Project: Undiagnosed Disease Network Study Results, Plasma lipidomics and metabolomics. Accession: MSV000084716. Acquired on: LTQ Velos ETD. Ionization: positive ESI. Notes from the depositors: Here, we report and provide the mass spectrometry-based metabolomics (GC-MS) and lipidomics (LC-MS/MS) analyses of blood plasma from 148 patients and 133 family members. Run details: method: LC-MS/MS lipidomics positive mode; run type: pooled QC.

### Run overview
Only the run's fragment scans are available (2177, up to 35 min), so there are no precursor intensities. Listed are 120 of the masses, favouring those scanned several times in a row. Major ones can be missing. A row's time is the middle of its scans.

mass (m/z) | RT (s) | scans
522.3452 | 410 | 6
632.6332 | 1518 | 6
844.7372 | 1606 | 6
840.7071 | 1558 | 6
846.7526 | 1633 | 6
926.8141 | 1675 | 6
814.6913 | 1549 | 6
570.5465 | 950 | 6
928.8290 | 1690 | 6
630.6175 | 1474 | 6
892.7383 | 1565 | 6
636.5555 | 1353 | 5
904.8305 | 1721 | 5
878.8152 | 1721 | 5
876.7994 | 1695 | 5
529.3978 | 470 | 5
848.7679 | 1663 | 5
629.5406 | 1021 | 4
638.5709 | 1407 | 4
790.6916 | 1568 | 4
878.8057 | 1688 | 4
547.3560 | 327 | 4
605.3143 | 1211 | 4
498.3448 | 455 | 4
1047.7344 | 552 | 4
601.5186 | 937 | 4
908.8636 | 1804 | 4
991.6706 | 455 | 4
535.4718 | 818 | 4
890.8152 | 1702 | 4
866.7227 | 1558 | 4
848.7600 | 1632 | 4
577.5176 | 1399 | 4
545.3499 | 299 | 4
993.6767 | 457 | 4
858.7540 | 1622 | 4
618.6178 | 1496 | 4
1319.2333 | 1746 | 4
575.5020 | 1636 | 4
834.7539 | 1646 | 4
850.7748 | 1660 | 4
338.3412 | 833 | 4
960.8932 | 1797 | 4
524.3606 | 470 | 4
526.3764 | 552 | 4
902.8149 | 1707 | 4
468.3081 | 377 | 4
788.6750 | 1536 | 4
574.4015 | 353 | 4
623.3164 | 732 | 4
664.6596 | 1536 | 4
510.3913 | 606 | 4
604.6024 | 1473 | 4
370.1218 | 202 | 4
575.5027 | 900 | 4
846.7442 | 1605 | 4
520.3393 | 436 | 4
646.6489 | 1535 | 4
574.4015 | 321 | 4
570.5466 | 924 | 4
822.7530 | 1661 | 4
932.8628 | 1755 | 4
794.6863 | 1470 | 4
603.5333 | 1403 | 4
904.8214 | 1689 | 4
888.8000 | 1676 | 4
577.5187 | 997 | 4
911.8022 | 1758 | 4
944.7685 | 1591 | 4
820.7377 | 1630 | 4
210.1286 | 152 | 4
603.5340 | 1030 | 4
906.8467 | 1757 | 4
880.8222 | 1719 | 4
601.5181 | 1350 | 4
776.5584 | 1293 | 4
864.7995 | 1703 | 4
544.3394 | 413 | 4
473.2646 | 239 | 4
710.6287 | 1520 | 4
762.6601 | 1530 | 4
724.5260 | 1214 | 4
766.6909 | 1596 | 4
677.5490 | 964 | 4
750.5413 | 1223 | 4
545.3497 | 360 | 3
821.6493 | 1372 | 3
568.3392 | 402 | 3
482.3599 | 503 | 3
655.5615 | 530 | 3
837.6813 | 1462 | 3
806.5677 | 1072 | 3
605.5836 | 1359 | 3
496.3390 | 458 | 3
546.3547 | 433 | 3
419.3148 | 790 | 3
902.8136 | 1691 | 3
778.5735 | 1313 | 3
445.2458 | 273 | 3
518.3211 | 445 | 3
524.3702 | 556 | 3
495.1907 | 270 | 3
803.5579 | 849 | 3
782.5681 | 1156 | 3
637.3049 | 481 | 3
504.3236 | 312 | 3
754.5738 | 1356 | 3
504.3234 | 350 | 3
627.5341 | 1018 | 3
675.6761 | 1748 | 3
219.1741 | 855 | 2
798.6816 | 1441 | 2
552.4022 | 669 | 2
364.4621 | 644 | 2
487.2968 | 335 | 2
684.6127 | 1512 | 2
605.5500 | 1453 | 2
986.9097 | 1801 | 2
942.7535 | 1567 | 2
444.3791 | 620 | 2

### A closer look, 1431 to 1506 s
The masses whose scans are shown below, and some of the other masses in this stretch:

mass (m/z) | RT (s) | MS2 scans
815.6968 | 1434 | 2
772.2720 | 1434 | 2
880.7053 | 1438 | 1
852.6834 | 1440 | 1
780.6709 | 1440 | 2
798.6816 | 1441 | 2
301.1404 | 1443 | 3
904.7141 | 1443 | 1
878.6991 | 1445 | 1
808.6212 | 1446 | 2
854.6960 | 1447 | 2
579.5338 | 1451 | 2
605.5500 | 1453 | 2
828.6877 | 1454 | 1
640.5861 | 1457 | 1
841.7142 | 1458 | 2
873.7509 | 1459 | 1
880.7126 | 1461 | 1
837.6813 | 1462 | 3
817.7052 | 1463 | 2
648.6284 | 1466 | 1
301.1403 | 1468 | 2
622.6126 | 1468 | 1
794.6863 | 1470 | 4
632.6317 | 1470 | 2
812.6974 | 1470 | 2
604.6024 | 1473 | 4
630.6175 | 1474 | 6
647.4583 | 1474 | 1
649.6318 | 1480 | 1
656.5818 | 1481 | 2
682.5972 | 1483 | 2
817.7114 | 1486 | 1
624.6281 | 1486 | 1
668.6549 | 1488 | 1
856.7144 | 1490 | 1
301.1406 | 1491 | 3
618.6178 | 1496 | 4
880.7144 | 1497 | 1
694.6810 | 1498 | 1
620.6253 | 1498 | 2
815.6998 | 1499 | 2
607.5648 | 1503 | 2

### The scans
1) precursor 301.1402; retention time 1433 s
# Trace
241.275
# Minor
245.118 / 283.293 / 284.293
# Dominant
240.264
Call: The ion is C16H22NaO4+. This ion alone may not settle the call. Some main peaks are unassigned, so the spectrum may be mixed.

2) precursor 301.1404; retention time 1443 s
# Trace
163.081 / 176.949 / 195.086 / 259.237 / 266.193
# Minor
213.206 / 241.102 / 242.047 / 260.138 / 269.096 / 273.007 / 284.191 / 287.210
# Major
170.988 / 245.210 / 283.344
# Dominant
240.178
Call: The ion is C16H22NaO4+. This ion alone may not settle the call. Some main peaks are unassigned, so the spectrum may be mixed.

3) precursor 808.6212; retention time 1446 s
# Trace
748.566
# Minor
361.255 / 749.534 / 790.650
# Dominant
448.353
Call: The ion is C47H87NO7P+. A better scan would help confirm this.

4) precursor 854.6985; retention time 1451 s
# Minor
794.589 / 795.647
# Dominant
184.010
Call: Ion formula probably C50H97NO7P+. A better scan would help confirm this. Some main peaks are unassigned, so the spectrum may be mixed.

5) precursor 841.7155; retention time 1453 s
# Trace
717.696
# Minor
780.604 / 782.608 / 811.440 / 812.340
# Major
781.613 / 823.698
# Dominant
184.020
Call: Ion formula probably C49H98N2O6P+. A better scan would help confirm this.

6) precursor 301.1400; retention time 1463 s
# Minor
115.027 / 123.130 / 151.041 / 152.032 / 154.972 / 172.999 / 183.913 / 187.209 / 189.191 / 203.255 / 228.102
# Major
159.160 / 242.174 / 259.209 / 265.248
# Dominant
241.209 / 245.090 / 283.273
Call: The ion is C16H22NaO4+. This ion alone may not settle the call.

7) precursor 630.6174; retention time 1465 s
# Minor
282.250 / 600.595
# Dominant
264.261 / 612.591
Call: Ion formula probably C42H80NO2+. A better scan would help confirm this. Some main peaks are unassigned, so the spectrum may be mixed.

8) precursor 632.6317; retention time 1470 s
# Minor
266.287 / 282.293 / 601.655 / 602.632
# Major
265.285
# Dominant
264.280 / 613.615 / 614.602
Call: Likely inorganic or metal-containing ion. Estimated probability 0.80.

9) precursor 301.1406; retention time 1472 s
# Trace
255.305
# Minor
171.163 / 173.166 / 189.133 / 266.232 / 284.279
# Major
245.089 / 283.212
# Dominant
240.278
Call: The ion is C16H22NaO4+. This ion alone may not settle the call. Some main peaks are unassigned, so the spectrum may be mixed.

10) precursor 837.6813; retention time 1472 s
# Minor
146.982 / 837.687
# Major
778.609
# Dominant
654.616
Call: Probably SM 42:1;O2, C47H95N2O6P, as [M+Na]+. Estimated probability 0.83.
Peak formulas, by exact mass: 837.687 = precursor; 778.609 = C44H86NNaO6P+ (loss of C3H9N); 146.982 = C2H5NaO4P+

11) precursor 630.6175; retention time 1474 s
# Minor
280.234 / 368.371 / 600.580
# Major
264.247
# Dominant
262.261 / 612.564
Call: Likely inorganic or metal-containing ion. A better scan would help confirm this. Estimated probability 0.78.

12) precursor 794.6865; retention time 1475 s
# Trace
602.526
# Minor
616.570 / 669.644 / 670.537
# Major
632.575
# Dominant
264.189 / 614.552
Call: The ion is C48H92NO7+. A better scan would help confirm this.

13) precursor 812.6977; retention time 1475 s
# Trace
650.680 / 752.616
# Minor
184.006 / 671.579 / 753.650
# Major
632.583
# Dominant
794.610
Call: Ion formula probably C48H94NO8+. A better scan would help confirm this. Some main peaks are unassigned, so the spectrum may be mixed.

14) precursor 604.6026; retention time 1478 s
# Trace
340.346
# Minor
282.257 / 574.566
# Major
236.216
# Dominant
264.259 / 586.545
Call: The ion is C40H78NO2+. A better scan would help confirm this. Some main peaks are unassigned, so the spectrum may be mixed.

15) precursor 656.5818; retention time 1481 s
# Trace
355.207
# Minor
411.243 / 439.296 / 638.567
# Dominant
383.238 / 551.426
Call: Ion formula probably C39H78NO6+. Some main peaks are unassigned, so the spectrum may be mixed.

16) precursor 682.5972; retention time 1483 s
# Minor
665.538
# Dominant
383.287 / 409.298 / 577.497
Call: Ion formula probably C41H80NO6+. A better scan would help confirm this. Some main peaks are unassigned, so the spectrum may be mixed.

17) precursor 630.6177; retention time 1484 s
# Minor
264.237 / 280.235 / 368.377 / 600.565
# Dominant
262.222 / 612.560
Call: Ion formula probably C42H80NO2+. A better scan would help confirm this. Some main peaks are unassigned, so the spectrum may be mixed.

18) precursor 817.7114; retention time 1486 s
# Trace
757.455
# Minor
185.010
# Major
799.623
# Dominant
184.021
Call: Ion formula probably C47H98N2O6P+. A better scan would help confirm this. Some main peaks are unassigned, so the spectrum may be mixed.

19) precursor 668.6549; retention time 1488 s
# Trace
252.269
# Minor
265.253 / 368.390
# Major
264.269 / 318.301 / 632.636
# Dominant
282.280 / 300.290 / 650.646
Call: Probably Cer 42:0;O3, C42H85NO4, as [M+H]+. Estimated probability 0.72.
Peak formulas, by exact mass: 650.646 = C42H84NO3+ (loss of H2O); 632.636 = C42H82NO2+ (loss of 2 H2O); 368.390 = C24H50NO+; 318.301 = C18H40NO3+; 300.290 = C18H38NO2+; 282.280 = C18H36NO+; 265.253 = C18H33O+; 264.269 = C18H34N+; 252.269 = C17H34N+

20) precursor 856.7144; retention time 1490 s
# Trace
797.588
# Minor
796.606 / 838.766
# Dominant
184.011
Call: Ion formula probably C50H99NO7P+. A better scan would help confirm this.

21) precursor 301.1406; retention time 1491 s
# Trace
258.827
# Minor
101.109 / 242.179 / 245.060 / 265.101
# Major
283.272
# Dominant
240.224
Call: Ion formula probably C16H22NaO4+. A better scan would help confirm this. Some main peaks are unassigned, so the spectrum may be mixed.

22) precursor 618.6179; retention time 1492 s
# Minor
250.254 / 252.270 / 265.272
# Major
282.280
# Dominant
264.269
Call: Lipid: Cer 18:1;O2/23:0 (C41H81NO3, [M+H-H2O]+).
Peak formulas, by exact mass: 282.280 = C18H36NO+; 264.269 = C18H34N+; 252.270 = C17H34N+; 250.254 = C17H32N+

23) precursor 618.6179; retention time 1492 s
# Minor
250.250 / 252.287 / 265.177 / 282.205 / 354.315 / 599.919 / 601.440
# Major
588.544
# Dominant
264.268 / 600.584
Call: Level 3: Cer 18:1;O2/23:0 | C41H81NO3 | [M+H-H2O]+.
Peak formulas, by exact mass: 600.584 = C41H76O2+•; 264.268 = C18H34N+

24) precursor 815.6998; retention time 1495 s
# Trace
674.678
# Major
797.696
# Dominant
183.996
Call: The ion is C47H96N2O6P+. A better scan would help confirm this.

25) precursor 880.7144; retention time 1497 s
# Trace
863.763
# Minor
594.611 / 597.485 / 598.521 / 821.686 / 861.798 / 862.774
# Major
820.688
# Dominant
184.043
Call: Ion formula probably C52H99NO7P+. Estimated probability 0.59.
Peak formulas, by exact mass: 598.521 = C39H68NO3+; 597.485 = C32H70O7P+

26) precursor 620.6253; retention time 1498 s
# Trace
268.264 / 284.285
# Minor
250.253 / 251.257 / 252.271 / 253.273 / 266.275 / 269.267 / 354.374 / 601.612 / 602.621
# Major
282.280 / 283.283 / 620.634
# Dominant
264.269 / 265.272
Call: Ion formula probably C41H80NO2+. What was isolated is the M+2 isotope of that ion.

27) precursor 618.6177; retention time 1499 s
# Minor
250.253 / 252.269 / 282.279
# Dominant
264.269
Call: [M+H-H2O]+ of Cer 18:1;O2/23:0, C41H81NO3 (rule-based lipid annotation).
Peak formulas, by exact mass: 282.279 = C18H36NO+; 264.269 = C18H34N+; 252.269 = C17H34N+; 250.253 = C17H32N+

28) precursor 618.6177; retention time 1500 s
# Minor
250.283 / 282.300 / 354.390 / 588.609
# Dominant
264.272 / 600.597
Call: The ion is C41H80NO2+. A better scan would help confirm this. Some main peaks are unassigned, so the spectrum may be mixed.

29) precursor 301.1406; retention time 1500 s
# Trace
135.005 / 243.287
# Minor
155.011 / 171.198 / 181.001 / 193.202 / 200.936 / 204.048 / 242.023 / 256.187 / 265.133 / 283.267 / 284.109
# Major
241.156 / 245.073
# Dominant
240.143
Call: Ion formula probably C16H22NaO4+. A better scan would help confirm this. Some main peaks are unassigned, so the spectrum may be mixed.

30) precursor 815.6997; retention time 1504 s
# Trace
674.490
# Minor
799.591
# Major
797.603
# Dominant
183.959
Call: Ion formula probably C47H96N2O6P+. A better scan would help confirm this. Some main peaks are unassigned, so the spectrum may be mixed.

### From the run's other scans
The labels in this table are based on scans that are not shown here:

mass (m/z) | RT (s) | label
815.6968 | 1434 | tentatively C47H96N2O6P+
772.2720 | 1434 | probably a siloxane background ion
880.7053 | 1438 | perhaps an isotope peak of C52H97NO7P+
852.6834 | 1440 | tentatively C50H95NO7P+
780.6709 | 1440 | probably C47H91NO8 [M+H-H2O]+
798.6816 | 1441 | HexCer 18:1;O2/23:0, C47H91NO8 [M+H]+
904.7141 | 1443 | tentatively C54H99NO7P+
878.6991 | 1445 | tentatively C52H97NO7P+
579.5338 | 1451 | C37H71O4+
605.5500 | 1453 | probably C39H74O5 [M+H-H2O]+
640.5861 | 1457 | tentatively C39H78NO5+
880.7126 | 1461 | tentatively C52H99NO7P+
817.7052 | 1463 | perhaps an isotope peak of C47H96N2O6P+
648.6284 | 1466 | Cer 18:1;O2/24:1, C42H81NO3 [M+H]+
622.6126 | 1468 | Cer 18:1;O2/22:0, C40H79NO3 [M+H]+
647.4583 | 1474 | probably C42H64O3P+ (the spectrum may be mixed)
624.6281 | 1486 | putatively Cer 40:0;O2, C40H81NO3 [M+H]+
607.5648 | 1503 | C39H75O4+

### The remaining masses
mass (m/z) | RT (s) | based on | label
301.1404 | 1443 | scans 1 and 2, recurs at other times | probably C16H22NaO4+ (the spectrum may be mixed) (perhaps background, or a peak's tail)
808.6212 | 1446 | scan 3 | probably C47H87NO7P+
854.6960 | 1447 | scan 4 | tentatively C50H97NO7P+ (the spectrum may be mixed)
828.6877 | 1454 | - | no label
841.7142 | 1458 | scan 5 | tentatively C49H98N2O6P+
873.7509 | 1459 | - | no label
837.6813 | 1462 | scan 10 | likely SM 42:1;O2, C47H95N2O6P [M+Na]+
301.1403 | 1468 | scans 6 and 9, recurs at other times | probably C16H22NaO4+ (perhaps background, or a peak's tail)
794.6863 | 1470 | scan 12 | probably C48H92NO7+
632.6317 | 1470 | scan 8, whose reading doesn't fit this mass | no label
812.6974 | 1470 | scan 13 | tentatively C48H94NO8+ (the spectrum may be mixed)
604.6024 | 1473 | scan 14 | probably C40H78NO2+ (the spectrum may be mixed)
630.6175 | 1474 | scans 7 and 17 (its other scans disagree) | tentatively C42H80NO2+ (the spectrum may be mixed)
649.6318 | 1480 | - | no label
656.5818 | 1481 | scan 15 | tentatively C39H78NO6+ (the spectrum may be mixed)
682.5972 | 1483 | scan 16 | tentatively C41H80NO6+ (the spectrum may be mixed)
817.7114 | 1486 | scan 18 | tentatively C47H98N2O6P+ (the spectrum may be mixed)
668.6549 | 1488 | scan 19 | likely Cer 42:0;O3, C42H85NO4 [M+H]+
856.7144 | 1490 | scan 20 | tentatively C50H99NO7P+
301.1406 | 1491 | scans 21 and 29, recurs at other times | tentatively C16H22NaO4+ (the spectrum may be mixed) (perhaps background, or a peak's tail)
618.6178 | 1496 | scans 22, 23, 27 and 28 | Cer 18:1;O2/23:0, C41H81NO3 [M+H-H2O]+
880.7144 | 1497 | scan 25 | tentatively C52H99NO7P+
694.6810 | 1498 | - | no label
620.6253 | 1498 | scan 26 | perhaps an isotope peak of C41H80NO2+
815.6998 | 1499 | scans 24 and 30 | probably C47H96N2O6P+